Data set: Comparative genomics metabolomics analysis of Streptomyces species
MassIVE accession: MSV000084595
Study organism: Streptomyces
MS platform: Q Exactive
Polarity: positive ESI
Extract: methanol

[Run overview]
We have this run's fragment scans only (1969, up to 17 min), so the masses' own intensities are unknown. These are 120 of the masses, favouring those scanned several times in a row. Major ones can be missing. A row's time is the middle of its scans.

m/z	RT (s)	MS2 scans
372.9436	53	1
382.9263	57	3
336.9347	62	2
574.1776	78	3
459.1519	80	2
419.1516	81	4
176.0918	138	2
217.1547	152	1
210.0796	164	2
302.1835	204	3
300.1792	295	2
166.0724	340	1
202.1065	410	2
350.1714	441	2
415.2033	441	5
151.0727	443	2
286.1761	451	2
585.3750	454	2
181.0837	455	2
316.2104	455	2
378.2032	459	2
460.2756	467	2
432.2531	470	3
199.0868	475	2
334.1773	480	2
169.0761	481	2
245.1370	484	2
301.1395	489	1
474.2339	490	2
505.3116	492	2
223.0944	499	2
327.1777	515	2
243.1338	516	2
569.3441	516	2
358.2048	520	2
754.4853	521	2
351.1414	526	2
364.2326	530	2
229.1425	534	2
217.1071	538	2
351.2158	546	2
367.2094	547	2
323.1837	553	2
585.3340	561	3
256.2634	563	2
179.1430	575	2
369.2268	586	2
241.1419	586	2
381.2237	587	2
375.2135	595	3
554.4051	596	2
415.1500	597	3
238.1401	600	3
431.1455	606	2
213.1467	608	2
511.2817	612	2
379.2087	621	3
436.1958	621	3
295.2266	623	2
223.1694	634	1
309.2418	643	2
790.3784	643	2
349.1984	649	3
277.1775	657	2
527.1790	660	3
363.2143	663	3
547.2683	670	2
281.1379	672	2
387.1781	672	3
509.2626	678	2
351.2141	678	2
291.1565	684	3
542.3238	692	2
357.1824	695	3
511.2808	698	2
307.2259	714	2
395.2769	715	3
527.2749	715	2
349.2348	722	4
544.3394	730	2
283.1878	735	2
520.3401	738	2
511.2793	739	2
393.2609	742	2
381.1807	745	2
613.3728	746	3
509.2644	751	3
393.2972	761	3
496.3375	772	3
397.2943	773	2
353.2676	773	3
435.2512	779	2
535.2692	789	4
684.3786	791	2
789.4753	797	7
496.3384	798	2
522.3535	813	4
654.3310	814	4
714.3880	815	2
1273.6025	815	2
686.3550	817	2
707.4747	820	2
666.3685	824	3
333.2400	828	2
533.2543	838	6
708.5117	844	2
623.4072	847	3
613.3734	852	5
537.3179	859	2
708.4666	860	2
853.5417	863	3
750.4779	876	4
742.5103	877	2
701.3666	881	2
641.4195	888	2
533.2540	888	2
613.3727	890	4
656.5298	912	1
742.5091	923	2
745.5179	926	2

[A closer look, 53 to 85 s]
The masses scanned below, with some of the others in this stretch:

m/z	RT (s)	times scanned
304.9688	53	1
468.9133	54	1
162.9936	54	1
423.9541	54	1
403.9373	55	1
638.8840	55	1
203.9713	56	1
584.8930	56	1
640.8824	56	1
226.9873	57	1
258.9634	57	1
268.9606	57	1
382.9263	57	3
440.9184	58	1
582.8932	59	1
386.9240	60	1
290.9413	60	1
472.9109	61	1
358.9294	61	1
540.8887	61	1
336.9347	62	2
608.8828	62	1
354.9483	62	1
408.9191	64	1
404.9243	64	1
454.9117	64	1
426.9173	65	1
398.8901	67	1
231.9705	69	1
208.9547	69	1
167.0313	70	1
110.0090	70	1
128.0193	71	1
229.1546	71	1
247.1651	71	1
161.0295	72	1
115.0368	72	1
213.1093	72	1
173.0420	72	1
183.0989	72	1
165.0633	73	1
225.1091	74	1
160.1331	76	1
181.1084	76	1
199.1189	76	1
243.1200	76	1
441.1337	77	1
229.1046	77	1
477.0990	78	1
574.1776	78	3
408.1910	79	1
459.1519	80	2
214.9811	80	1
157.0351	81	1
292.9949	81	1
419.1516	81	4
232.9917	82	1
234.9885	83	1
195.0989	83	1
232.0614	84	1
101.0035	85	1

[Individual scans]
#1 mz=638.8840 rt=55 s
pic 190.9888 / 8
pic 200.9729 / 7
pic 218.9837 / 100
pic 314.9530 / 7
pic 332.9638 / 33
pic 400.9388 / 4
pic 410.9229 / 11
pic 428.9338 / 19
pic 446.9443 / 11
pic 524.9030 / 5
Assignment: Reads as inorganic or metal-containing ion.

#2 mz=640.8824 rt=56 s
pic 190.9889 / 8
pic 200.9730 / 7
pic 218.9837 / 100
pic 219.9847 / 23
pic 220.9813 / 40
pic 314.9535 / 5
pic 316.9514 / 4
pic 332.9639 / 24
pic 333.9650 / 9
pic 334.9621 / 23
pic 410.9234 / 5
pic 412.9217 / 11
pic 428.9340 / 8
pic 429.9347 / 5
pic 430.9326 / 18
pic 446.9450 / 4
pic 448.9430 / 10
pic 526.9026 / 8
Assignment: Reads as inorganic or metal-containing ion.

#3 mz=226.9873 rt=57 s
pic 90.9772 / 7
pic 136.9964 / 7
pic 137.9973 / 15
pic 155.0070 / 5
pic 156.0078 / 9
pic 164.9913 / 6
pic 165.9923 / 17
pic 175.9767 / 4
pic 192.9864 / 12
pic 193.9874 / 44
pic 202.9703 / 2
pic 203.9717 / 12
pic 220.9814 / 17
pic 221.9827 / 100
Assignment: Reads as inorganic or metal-containing ion.

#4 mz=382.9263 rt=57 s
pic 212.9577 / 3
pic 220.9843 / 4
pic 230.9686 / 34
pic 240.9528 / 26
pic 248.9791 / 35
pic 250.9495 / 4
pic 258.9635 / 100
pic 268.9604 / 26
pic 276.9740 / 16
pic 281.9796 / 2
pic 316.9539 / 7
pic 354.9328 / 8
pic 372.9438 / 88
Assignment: Reads as inorganic or metal-containing ion.

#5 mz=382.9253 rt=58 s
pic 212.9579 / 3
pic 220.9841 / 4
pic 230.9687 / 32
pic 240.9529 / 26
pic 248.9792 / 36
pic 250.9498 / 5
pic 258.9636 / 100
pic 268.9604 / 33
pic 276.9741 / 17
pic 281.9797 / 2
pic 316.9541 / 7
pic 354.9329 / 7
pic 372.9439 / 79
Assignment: Reads as inorganic or metal-containing ion.

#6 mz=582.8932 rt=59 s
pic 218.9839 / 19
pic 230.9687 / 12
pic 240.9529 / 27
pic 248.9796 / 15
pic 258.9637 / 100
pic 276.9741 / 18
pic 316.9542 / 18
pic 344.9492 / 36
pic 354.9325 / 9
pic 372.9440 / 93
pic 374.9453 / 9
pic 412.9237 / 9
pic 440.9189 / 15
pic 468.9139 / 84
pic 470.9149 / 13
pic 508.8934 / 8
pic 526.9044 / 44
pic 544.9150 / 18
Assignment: Reads as inorganic or metal-containing ion.

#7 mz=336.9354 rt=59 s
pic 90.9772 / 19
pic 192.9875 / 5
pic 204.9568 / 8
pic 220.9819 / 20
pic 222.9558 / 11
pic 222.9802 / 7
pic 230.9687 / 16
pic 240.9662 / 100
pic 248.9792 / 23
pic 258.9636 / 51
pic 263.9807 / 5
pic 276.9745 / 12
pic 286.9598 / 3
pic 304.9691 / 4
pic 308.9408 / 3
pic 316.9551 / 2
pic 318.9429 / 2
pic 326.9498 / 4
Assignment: Reads as inorganic or metal-containing ion.

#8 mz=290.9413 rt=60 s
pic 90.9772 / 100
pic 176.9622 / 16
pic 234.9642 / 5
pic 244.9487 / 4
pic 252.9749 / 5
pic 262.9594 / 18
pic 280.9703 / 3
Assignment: Reads as inorganic or metal-containing ion.

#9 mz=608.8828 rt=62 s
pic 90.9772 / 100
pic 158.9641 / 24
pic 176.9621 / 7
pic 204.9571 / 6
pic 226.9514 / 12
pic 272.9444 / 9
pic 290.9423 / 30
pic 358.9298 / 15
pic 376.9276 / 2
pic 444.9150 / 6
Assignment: Reads as inorganic or metal-containing ion.

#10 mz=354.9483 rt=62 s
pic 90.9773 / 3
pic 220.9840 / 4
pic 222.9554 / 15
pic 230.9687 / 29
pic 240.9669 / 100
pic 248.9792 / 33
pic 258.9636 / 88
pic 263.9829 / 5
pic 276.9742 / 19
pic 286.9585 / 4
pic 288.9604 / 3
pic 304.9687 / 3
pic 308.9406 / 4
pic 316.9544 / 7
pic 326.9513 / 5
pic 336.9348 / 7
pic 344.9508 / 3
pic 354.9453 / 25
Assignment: Reads as inorganic or metal-containing ion.

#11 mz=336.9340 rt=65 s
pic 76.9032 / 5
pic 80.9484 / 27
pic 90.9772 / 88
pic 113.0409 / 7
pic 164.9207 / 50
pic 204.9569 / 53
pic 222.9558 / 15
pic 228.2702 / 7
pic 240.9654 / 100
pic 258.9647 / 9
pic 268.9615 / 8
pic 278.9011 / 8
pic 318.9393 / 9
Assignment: Reads as inorganic or metal-containing ion.

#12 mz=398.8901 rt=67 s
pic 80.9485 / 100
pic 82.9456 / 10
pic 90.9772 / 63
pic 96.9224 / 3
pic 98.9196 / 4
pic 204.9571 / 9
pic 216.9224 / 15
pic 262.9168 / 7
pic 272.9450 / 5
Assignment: Reads as inorganic or metal-containing ion.

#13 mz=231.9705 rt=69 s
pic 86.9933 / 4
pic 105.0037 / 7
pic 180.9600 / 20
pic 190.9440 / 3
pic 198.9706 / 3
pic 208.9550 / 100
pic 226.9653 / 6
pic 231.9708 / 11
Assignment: Reads as inorganic or metal-containing ion.

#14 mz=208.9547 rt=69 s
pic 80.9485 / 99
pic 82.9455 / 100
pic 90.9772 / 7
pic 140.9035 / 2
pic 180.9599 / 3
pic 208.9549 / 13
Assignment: Reads as inorganic or metal-containing ion.

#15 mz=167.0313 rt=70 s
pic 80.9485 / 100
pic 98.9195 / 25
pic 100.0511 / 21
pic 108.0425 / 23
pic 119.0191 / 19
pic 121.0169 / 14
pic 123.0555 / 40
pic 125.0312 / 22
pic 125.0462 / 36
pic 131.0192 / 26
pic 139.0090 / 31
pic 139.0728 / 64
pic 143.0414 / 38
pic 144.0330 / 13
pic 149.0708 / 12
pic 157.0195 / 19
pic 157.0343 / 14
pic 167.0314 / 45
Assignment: The ion is C6H8NaO4+. Another ion of the same compound would help confirm this.

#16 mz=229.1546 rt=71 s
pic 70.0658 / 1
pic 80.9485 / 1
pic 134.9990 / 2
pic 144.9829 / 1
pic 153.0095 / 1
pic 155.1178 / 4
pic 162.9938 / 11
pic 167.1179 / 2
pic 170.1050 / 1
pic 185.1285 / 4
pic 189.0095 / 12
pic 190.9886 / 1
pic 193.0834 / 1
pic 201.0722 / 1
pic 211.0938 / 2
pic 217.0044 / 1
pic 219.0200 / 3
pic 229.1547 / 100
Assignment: The ion is C11H21N2O3+. This scan alone may not settle the call.

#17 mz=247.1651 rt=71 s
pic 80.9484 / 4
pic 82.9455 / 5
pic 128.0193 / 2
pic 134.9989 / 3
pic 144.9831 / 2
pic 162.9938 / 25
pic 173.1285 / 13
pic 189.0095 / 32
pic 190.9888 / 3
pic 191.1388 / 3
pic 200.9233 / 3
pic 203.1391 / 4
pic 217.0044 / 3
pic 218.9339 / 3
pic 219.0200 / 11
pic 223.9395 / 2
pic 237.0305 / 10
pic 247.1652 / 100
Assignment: Ion formula probably C11H23N2O4+. This scan alone may not settle the call.

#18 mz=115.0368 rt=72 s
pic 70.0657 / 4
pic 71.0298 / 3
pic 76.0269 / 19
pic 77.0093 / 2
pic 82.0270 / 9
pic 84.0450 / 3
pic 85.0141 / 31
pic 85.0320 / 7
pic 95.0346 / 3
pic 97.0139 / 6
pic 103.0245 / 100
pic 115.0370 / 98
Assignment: Likely magnesium adduct ion: MgC5H8Na+.

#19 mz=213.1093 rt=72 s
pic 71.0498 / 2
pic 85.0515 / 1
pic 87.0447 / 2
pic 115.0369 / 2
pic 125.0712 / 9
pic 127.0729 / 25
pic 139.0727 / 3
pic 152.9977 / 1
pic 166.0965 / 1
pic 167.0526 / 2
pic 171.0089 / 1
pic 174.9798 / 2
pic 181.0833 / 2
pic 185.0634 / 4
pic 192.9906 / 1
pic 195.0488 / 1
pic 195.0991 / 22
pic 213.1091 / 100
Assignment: Ion formula probably C7H13N6O2+.
Peak assignments: 181.0833 C6H9N6O+; 195.0991 C7H11N6O+; 213.1091 C7H13N6O2+ (precursor)
Candidates, with the chance of each: 4-[(4,6-diamino-1,3,5-triazin-2-yl)amino]butanoic acid, Nc1nc(N)nc(NCCCC(=O)O)n1 as [M+H]+ (0.09); Nc1nc(N)nc(NC(CO)(CO)CO)n1 as [M+H-H2O]+ (0.06); something else (0.85)

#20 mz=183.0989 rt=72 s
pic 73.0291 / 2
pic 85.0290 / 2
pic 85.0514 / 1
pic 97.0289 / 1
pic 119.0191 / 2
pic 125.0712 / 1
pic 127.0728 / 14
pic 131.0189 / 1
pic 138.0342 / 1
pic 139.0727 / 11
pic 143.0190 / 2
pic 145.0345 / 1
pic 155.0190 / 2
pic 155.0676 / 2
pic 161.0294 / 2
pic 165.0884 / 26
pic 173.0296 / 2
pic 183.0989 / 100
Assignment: Likely 3-[(4,6-diamino-1,3,5-triazin-2-yl)amino]propanal, Nc1nc(N)nc(NCCC=O)n1 (C6H10N6O, [M+H]+). This scan alone may not settle the call.
Peak assignments: 165.0884 C6H9N6+; 183.0989 C6H11N6O+ (precursor)
Candidates for C6H10N6O [M+H]+, with the chance of each: 3-[(4,6-diamino-1,3,5-triazin-2-yl)amino]propanal, Nc1nc(N)nc(NCCC=O)n1 (0.72); something else (0.28)

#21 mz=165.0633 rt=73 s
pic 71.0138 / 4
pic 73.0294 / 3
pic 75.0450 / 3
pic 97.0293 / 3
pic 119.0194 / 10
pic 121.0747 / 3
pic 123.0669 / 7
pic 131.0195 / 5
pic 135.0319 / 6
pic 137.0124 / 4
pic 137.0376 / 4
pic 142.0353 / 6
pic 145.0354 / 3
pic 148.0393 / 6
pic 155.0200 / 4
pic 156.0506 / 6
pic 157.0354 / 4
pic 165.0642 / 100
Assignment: The ion is C6H10N2NaO2+. Another ion of the same compound would help confirm this.

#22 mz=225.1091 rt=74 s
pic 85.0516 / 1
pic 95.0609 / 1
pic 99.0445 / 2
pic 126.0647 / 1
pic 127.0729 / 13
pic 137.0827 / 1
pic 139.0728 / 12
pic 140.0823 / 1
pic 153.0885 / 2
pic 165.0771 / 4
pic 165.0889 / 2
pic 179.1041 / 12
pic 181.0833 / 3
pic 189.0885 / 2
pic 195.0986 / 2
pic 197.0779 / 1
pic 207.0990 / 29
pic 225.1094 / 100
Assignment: Mass differences fit H2O to 207.0990, CH2O2 to 179.1041. Fragments with one fitting formula: 99.0445 C5H7O2+.

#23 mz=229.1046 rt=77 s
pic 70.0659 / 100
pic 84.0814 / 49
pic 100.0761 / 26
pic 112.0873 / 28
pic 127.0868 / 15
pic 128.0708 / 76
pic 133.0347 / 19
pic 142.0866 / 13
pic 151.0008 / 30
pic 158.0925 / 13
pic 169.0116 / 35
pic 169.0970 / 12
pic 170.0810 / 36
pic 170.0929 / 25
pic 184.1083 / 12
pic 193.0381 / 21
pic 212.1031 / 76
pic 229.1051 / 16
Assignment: Fragments with one fitting formula: 170.0929 C7H12N3O2+, 169.0970 C8H13N2O2+, 158.0925 C6H12N3O2+, 127.0868 C6H11N2O+, 112.0873 C5H10N3+, 100.0761 C5H10NO+, 84.0814 C5H10N+.

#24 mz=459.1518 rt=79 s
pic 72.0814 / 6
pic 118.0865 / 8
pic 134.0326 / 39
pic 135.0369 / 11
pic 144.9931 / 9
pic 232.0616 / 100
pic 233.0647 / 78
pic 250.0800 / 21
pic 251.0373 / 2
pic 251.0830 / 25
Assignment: Fragments with one fitting formula: 118.0865 C5H12NO2+, 72.0814 C4H10N+.

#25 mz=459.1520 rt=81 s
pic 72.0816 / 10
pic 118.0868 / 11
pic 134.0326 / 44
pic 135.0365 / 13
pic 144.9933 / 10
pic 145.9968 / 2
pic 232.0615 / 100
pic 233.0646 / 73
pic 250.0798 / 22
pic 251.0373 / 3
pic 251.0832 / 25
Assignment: Fragments with one fitting formula: 118.0868 C5H12NO2+. Candidate ion formulas, none certain: C16H28N4NaO8S+ 0.10.

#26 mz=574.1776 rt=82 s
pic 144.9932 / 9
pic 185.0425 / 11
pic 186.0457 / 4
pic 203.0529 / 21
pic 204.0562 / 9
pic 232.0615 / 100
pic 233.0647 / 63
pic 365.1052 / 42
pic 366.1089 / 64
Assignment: Candidate ion formulas, none certain: C32H27F3N3O2S+ 0.47.

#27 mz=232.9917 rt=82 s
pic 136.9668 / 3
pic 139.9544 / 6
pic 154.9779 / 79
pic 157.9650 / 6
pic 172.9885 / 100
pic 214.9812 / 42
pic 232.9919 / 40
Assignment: Reads as inorganic or metal-containing ion.

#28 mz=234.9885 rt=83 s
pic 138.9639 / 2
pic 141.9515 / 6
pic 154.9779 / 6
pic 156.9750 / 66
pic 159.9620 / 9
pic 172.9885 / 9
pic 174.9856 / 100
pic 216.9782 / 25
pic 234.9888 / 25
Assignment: Mass differences fit H2O to 216.9782. Candidate ion formulas, none certain: C5H8NaO7S+ 0.14.

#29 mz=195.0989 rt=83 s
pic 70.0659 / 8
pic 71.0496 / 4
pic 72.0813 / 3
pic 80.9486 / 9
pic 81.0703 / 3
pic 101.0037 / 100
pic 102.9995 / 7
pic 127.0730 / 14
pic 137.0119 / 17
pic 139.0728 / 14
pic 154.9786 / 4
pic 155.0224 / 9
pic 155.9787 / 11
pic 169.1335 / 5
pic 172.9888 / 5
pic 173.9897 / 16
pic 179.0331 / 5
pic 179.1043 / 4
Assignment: Ion formula probably C7H11N6O+. Another ion of the same compound would help confirm this. Some main peaks are unassigned, so the spectrum may be mixed.

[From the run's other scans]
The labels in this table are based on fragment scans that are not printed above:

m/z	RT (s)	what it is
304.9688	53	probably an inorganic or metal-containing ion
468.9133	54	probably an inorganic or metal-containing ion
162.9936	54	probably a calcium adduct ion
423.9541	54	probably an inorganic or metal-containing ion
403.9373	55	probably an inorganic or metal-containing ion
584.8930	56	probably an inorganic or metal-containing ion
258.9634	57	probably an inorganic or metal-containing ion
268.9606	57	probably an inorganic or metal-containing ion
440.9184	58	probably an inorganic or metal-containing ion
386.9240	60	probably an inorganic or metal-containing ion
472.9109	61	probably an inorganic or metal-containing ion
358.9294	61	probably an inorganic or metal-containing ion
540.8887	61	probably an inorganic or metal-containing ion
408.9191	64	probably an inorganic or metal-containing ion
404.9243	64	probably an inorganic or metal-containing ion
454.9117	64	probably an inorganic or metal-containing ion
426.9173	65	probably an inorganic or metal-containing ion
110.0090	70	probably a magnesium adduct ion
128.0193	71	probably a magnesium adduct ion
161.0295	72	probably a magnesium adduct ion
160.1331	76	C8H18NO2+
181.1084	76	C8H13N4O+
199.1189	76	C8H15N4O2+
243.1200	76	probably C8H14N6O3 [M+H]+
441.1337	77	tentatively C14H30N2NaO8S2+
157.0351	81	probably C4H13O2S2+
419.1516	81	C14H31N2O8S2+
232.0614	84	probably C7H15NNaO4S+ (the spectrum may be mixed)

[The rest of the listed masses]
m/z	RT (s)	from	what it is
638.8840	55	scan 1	probably an inorganic or metal-containing ion
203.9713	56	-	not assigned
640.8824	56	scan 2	probably an inorganic or metal-containing ion
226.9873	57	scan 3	probably an inorganic or metal-containing ion
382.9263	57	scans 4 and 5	probably an inorganic or metal-containing ion
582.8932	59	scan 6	probably an inorganic or metal-containing ion
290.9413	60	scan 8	probably an inorganic or metal-containing ion
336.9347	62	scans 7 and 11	probably an inorganic or metal-containing ion
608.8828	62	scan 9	probably an inorganic or metal-containing ion
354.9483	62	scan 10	probably an inorganic or metal-containing ion
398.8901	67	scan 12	probably an inorganic or metal-containing ion
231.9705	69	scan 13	probably an inorganic or metal-containing ion
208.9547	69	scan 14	probably an inorganic or metal-containing ion
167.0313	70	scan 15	probably C6H8NaO4+
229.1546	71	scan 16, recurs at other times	probably C11H21N2O3+ (perhaps background, or a peak's tail)
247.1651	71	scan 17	tentatively C11H23N2O4+
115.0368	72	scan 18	probably a magnesium adduct ion
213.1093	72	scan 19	tentatively C7H13N6O2+
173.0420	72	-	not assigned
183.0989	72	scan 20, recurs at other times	likely 3-[(4,6-diamino-1,3,5-triazin-2-yl)amino]propanal, C6H10N6O [M+H]+ (perhaps background, or a peak's tail)
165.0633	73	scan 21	probably C6H10N2NaO2+
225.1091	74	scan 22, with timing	probably [M+H-H2O]+ of the molecule that gives 243.1200 (C8H14N6O3)
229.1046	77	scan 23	not assigned
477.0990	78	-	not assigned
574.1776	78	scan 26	not assigned
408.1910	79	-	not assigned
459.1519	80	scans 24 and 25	not assigned
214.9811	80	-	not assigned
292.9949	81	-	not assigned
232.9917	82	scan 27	probably an inorganic or metal-containing ion
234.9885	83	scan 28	not assigned
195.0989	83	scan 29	tentatively C7H11N6O+ (the spectrum may be mixed)
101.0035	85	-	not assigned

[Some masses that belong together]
- At 76 s, 2 masses probably come from one molecule, C8H14N6O3: 243.1200 [M+H]+ and 225.1091 [M+H-H2O]+.